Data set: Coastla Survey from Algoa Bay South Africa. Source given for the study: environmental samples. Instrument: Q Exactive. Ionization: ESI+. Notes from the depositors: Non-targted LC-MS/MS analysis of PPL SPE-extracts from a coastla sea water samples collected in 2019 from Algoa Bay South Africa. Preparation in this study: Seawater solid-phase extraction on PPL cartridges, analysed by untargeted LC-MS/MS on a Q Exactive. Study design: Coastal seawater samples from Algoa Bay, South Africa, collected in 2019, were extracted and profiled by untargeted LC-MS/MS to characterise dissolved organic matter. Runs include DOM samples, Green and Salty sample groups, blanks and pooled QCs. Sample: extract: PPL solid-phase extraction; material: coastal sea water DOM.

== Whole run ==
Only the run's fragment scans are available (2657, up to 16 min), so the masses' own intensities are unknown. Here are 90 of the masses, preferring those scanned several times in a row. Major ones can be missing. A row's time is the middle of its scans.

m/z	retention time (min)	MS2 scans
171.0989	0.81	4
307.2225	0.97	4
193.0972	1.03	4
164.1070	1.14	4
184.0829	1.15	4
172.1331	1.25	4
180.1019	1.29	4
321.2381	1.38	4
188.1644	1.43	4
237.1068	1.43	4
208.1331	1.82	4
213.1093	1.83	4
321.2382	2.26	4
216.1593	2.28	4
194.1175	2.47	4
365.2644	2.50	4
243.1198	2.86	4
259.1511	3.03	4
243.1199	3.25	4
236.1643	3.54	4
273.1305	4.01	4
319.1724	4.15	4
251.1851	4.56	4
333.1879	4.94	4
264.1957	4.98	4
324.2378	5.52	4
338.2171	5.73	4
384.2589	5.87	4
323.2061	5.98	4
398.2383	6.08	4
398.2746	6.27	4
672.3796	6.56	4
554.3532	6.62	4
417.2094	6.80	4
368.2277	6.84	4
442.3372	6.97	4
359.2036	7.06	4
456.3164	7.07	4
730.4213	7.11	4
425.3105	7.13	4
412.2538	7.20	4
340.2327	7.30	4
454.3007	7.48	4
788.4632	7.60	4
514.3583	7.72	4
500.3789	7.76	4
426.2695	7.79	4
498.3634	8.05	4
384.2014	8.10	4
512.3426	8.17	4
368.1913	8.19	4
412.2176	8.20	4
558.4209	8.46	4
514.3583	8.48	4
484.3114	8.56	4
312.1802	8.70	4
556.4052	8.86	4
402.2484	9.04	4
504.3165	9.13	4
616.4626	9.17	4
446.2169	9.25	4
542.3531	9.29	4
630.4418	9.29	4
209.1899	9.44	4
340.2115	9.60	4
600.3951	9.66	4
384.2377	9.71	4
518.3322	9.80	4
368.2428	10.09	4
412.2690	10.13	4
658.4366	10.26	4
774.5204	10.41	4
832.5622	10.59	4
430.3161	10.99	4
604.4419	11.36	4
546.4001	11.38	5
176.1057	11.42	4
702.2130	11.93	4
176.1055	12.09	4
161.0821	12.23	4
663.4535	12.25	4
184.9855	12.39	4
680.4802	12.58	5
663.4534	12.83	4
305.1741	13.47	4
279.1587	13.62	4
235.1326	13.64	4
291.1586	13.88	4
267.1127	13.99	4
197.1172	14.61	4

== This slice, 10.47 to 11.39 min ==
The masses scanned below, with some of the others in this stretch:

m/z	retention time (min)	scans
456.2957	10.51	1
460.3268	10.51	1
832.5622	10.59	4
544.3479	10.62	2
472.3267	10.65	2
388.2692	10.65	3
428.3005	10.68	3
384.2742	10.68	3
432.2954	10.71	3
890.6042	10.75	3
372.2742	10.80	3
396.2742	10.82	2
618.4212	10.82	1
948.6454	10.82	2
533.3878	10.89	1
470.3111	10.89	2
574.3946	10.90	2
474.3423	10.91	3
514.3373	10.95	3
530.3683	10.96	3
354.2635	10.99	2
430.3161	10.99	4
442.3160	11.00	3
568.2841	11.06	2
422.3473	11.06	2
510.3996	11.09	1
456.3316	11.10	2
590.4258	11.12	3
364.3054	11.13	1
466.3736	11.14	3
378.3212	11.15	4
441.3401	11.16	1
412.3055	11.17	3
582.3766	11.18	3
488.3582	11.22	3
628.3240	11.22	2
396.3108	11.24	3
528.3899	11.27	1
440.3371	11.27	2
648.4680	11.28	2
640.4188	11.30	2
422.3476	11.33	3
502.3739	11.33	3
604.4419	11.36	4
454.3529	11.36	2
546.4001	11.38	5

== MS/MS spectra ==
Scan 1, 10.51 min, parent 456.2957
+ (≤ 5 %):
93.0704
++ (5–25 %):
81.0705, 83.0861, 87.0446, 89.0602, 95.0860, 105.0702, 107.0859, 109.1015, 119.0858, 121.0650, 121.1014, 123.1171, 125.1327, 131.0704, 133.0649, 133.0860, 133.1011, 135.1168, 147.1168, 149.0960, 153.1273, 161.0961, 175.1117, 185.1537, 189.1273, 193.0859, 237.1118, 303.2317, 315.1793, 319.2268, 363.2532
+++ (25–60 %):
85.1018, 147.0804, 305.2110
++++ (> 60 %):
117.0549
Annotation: Ion C24H42NO7+, likely [M+NH4]+ of C24H38O7; structure open.
Peak assignments:
  363.2532 C22H35O4+
  319.2268 C20H31O3+
  305.2110 C19H29O3+
  303.2317 C20H31O2+
  237.1118 C13H17O4+
  193.0859 C11H13O3+
  189.1273 C13H17O+
  185.1537 C11H21O2+
  175.1117 C12H15O+
  161.0961 C11H13O+
  153.1273 C10H17O+
  149.0960 C10H13O+
  147.1168 C11H15+
  147.0804 C10H11O+
  135.1168 C10H15+
  133.1011 C10H13+
  133.0649 C9H9O+
  131.0704 C6H11O3+
  125.1327 C9H17+
  123.1171 C9H15+
  121.1014 C9H13+
  121.0650 C8H9O+
  119.0858 C9H11+
  117.0549 C5H9O3+
  109.1015 C8H13+
  107.0859 C8H11+
  105.0702 C8H9+
  95.0860 C7H11+
  93.0704 C7H9+
  87.0446 C4H7O2+
  85.1018 C6H13+
  83.0861 C6H11+
  81.0705 C6H9+

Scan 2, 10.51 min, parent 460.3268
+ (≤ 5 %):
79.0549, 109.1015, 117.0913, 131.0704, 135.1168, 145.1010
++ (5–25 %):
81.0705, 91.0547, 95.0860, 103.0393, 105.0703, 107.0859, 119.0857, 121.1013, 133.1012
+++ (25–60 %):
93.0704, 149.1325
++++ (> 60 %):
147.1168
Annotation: Ion C24H46NO7+, likely [M+NH4]+ of C24H42O7; structure open.
Peak assignments:
  149.1325 C11H17+
  147.1168 C11H15+
  133.1012 C10H13+
  121.1013 C9H13+
  119.0857 C9H11+
  109.1015 C8H13+
  107.0859 C8H11+
  105.0703 C8H9+
  103.0393 C4H7O3+
  95.0860 C7H11+
  93.0704 C7H9+
  91.0547 C7H7+
  81.0705 C6H9+

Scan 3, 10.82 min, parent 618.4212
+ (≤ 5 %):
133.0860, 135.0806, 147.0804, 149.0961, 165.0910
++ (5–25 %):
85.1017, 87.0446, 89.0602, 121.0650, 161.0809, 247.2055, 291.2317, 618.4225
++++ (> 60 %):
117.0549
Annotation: Tentatively CCCCCCCCCc1ccc(OCCOCCOCCOCCOCCOCCOCCOCC(=O)OC)cc1 or a related isomer (C32H56O10, [M+NH4]+). Likely class: Phenol ethers.
Peak assignments:
  618.4225 C32H60NO10+ (precursor)
  291.2317 C19H31O2+
  247.2055 C17H27O+
  165.0910 C10H13O2+
  161.0809 C7H13O4+
  147.0804 C10H11O+
  121.0650 C8H9O+
  117.0549 C5H9O3+
  89.0602 C4H9O2+
  87.0446 C4H7O2+
  85.1017 C6H13+
Structure candidates for C32H56O10 [M+NH4]+, most likely first:
  CCCCCCCCCc1ccc(OCCOCCOCCOCCOCCOCCOCCOCC(=O)OC)cc1, p=0.35
  CCCCCCCCCc1ccc(OCCOCCOCCOCCOCCOCCOCCOCCC(=O)O)cc1, p=0.07
  other, p=0.58

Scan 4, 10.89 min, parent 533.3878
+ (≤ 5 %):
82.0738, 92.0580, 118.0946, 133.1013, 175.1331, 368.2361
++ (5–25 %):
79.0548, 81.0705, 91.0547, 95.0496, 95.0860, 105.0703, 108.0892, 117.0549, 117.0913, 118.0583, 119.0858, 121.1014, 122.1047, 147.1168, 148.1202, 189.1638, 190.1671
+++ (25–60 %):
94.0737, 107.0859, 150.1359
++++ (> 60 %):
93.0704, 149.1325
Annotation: Low-mass fragments fit 149.1325 C11H17+, 147.1168 C11H15+, 121.1014 C9H13+, 119.0858 C9H11+, 117.0913 C6H13O2+, 117.0549 C5H9O3+, 107.0859 C8H11+, 105.0703 C8H9+, 95.0860 C7H11+, 95.0496 C6H7O+, 93.0704 C7H9+, 91.0547 C7H7+. No confident formula. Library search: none.

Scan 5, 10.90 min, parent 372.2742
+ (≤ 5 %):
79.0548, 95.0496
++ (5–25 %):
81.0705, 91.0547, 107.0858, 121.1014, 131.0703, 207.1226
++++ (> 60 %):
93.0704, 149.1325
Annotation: Ion formula C20H38NO5+; adduct and structure open.
Peak assignments:
  207.1226 C9H19O5+
  149.1325 C11H17+
  131.0703 C6H11O3+
  121.1014 C9H13+
  107.0858 C8H11+
  93.0704 C7H9+
  91.0547 C7H7+
  81.0705 C6H9+

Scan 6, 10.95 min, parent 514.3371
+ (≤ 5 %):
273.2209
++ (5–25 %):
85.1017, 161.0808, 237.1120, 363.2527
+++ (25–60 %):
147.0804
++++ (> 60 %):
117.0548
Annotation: Ion C27H48NO8+, likely [M+NH4]+ of C27H44O8; structure open.
Peak assignments:
  363.2527 C22H35O4+
  273.2209 C19H29O+
  237.1120 C13H17O4+
  161.0808 C7H13O4+
  147.0804 C10H11O+
  117.0548 C5H9O3+
  85.1017 C6H13+

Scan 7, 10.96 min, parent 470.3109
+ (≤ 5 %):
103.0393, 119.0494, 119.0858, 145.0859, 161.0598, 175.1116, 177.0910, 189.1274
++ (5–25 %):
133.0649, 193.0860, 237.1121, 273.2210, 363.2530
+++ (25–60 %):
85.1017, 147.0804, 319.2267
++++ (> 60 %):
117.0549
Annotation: Ion C25H44NO7+, likely [M+NH4]+ of C25H40O7; structure open.
Peak assignments:
  363.2530 C22H35O4+
  319.2267 C20H31O3+
  273.2210 C19H29O+
  237.1121 C13H17O4+
  193.0860 C11H13O3+
  189.1274 C13H17O+
  177.0910 C11H13O2+
  175.1116 C12H15O+
  147.0804 C10H11O+
  145.0859 C7H13O3+
  133.0649 C9H9O+
  117.0549 C5H9O3+
  85.1017 C6H13+

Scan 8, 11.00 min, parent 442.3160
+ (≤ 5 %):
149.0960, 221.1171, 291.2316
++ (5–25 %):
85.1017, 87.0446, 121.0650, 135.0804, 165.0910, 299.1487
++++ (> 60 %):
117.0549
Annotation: Ion formula C24H44NO6+; adduct and structure open. Likely class: Phenol ethers.
Peak assignments:
  299.1487 C15H23O6+
  291.2316 C19H31O2+
  165.0910 C10H13O2+
  135.0804 C9H11O+
  121.0650 C8H9O+
  117.0549 C5H9O3+
  87.0446 C4H7O2+
  85.1017 C6H13+

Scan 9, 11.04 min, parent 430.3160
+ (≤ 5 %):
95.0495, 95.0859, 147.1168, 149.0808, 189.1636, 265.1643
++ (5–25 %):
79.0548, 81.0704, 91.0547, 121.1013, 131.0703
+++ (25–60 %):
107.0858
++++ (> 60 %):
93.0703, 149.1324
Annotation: Ion C23H44NO6+, likely [M+NH4]+ of C23H40O6; structure open.
Peak assignments:
  265.1643 C12H25O6+
  149.1324 C11H17+
  147.1168 C11H15+
  131.0703 C6H11O3+
  121.1013 C9H13+
  107.0858 C8H11+
  93.0703 C7H9+
  91.0547 C7H7+
  81.0704 C6H9+
  79.0548 C6H7+

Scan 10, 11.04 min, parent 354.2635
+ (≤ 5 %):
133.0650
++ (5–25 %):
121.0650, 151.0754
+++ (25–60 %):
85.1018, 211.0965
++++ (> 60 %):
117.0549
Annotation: Ion C20H36NO4+, likely [M+NH4]+ of C20H32O4; structure open.
Peak assignments:
  211.0965 C11H15O4+
  151.0754 C9H11O2+
  121.0650 C8H9O+
  117.0549 C5H9O3+
  85.1018 C6H13+

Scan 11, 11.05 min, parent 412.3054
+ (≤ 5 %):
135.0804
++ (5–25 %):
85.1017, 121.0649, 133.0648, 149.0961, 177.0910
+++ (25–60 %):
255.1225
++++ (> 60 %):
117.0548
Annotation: Ion formula C23H42NO5+; adduct and structure open.
Peak assignments:
  255.1225 C13H19O5+
  177.0910 C11H13O2+
  149.0961 C10H13O+
  135.0804 C9H11O+
  133.0648 C9H9O+
  121.0649 C8H9O+
  117.0548 C5H9O3+
  85.1017 C6H13+

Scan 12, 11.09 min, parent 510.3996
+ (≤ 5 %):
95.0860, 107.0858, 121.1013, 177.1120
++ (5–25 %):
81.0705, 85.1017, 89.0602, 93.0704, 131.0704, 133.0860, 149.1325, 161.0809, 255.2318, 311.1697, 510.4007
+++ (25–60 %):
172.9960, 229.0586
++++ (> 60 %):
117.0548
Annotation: Ion C26H56NO8+, likely [M+NH4]+ of C26H52O8; structure open. Likely class: Carboxylic acids and derivatives.
Peak assignments:
  510.4007 C26H56NO8+ (precursor)
  311.1697 C13H27O8+
  255.2318 C16H31O2+
  161.0809 C7H13O4+
  149.1325 C11H17+
  133.0860 C6H13O3+
  131.0704 C6H11O3+
  117.0548 C5H9O3+
  107.0858 C8H11+
  93.0704 C7H9+
  89.0602 C4H9O2+
  85.1017 C6H13+
  81.0705 C6H9+
Structure candidates for C26H52O8 [M+NH4]+, most likely first:
  CCCCCCCCCCCCCOCCOCCOCCOCCOCCOCC(=O)OC, p=0.52
  other, p=0.48

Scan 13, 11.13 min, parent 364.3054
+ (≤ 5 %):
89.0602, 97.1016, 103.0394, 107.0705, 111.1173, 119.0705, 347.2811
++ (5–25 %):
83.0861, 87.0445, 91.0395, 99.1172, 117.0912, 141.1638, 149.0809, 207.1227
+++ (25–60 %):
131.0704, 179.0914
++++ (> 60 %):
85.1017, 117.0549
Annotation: Ion C19H42NO5+, likely [M+NH4]+ of C19H38O5; structure open.
Peak assignments:
  207.1227 C9H19O5+
  179.0914 C7H15O5+
  149.0809 C6H13O4+
  141.1638 C10H21+
  131.0704 C6H11O3+
  119.0705 C5H11O3+
  117.0912 C6H13O2+
  117.0549 C5H9O3+
  107.0705 C4H11O3+
  99.1172 C7H15+
  97.1016 C7H13+
  91.0395 C3H7O3+
  87.0445 C4H7O2+
  85.1017 C6H13+
  83.0861 C6H11+
Structure candidates for C19H38O5 [M+NH4]+, most likely first:
  methyl 2-[2-(2-dodecoxyethoxy)ethoxy]acetate, CCCCCCCCCCCCOCCOCCOCC(=O)OC, p=0.43
  other, p=0.57

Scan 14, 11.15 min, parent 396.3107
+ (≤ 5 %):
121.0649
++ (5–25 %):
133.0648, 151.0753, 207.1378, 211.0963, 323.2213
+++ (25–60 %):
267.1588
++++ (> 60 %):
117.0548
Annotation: Ion formula C23H42NO4+; adduct and structure open.
Peak assignments:
  323.2213 C19H31O4+
  267.1588 C15H23O4+
  211.0963 C11H15O4+
  207.1378 C13H19O2+
  151.0753 C9H11O2+
  133.0648 C9H9O+
  117.0548 C5H9O3+

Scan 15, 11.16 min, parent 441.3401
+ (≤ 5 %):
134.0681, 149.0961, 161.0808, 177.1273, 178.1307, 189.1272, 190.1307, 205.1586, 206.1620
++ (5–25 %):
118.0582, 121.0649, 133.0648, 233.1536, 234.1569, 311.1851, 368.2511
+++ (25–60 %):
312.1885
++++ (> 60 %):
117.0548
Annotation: Ion C25H46NO5+, likely [M+NH4]+ of C25H42O5; structure open. What was isolated is the M+1 isotope of that ion.

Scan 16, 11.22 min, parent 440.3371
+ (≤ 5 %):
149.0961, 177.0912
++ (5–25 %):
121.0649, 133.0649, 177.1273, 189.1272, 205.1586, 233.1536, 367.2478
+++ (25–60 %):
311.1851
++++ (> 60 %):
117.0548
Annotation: Ion formula C25H46NO5+; adduct and structure open.
Peak assignments:
  367.2478 C21H35O5+
  311.1851 C17H27O5+
  233.1536 C15H21O2+
  205.1586 C14H21O+
  189.1272 C13H17O+
  177.1273 C12H17O+
  133.0649 C9H9O+
  121.0649 C8H9O+
  117.0548 C5H9O3+

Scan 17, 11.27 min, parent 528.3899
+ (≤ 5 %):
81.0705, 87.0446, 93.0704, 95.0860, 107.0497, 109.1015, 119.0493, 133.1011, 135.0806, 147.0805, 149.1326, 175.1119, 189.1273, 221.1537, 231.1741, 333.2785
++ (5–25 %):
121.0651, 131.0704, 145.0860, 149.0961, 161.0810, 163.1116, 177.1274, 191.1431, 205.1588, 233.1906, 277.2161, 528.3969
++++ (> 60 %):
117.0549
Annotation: Ion C29H54NO7+, likely [M+NH4]+ of C29H50O7; structure open.
Peak assignments:
  333.2785 C22H37O2+
  277.2161 C18H29O2+
  233.1906 C16H25O+
  231.1741 C16H23O+
  205.1588 C14H21O+
  191.1431 C13H19O+
  177.1274 C12H17O+
  175.1119 C12H15O+
  163.1116 C11H15O+
  161.0810 C7H13O4+
  149.0961 C10H13O+
  147.0805 C10H11O+
  145.0860 C7H13O3+
  135.0806 C9H11O+
  131.0704 C6H11O3+
  121.0651 C8H9O+
  117.0549 C5H9O3+
  109.1015 C8H13+
  107.0497 C7H7O+
  95.0860 C7H11+
  87.0446 C4H7O2+

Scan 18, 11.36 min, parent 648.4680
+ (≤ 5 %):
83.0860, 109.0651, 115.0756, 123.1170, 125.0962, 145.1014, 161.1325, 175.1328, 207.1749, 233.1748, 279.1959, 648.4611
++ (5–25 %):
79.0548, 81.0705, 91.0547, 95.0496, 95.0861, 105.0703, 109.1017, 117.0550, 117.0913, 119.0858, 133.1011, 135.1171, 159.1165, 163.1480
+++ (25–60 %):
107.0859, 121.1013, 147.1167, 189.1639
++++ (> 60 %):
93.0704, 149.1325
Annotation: Tentative composition C34H66NO10+. The call may need more than this one scan.
Peak assignments:
  648.4611 C34H66NO10+ (precursor)
  189.1639 C14H21+
  175.1328 C9H19O3+
  163.1480 C12H19+
  161.1325 C12H17+
  159.1165 C12H15+
  149.1325 C11H17+
  147.1167 C11H15+
  145.1014 C11H13+
  135.1171 C10H15+
  133.1011 C10H13+
  121.1013 C9H13+
  119.0858 C9H11+
  117.0913 C6H13O2+
  117.0550 C5H9O3+
  109.1017 C8H13+
  107.0859 C8H11+
  105.0703 C8H9+
  95.0861 C7H11+
  95.0496 C6H7O+
  93.0704 C7H9+
  91.0547 C7H7+
  81.0705 C6H9+
  79.0548 C6H7+

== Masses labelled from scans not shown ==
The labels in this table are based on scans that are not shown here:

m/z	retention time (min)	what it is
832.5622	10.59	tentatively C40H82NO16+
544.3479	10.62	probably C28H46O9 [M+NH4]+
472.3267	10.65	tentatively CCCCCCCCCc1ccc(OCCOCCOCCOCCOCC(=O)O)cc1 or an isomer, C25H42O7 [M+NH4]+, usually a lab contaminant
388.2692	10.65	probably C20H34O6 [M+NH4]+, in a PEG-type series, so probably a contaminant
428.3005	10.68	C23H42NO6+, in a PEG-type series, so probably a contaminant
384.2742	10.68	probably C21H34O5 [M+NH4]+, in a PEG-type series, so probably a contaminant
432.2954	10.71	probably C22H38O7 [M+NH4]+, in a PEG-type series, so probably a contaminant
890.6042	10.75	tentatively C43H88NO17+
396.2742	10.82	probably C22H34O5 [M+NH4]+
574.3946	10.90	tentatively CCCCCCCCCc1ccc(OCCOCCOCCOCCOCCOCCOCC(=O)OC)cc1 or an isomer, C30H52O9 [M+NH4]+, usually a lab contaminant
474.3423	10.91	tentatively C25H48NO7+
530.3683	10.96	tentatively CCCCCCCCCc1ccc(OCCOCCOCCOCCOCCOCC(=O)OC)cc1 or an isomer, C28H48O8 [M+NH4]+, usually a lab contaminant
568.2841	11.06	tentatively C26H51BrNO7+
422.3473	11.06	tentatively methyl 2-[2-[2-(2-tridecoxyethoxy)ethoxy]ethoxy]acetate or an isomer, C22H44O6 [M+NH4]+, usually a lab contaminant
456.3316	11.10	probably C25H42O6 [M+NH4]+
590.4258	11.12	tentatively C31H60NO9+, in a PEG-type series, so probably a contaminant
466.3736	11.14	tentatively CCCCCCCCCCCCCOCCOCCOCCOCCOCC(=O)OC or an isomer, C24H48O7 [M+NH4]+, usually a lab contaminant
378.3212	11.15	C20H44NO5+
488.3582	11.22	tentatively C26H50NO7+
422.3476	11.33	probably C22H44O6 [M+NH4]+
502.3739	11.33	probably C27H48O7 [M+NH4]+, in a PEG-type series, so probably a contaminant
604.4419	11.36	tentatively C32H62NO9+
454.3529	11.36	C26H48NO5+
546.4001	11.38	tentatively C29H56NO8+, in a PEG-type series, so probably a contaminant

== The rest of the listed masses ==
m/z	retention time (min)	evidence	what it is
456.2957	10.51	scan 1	probably C24H38O7 [M+NH4]+
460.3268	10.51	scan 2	probably C24H42O7 [M+NH4]+
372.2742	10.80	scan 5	C20H38NO5+
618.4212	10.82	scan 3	tentatively CCCCCCCCCc1ccc(OCCOCCOCCOCCOCCOCCOCCOCC(=O)OC)cc1 or an isomer, C32H56O10 [M+NH4]+, usually a lab contaminant
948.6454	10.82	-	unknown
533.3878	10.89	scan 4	unknown
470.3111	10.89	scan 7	probably C25H40O7 [M+NH4]+
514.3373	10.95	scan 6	probably C27H44O8 [M+NH4]+
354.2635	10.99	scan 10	probably C20H32O4 [M+NH4]+
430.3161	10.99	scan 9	probably C23H40O6 [M+NH4]+
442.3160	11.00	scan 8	C24H44NO6+
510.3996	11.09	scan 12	probably C26H52O8 [M+NH4]+
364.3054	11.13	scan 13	probably C19H38O5 [M+NH4]+
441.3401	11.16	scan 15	perhaps an isotope peak of C25H46NO5+
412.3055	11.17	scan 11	C23H42NO5+
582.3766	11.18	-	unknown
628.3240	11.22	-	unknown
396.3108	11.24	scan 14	C23H42NO4+
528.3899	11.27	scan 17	probably C29H50O7 [M+NH4]+
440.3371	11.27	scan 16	C25H46NO5+
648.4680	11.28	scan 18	tentatively C34H66NO10+
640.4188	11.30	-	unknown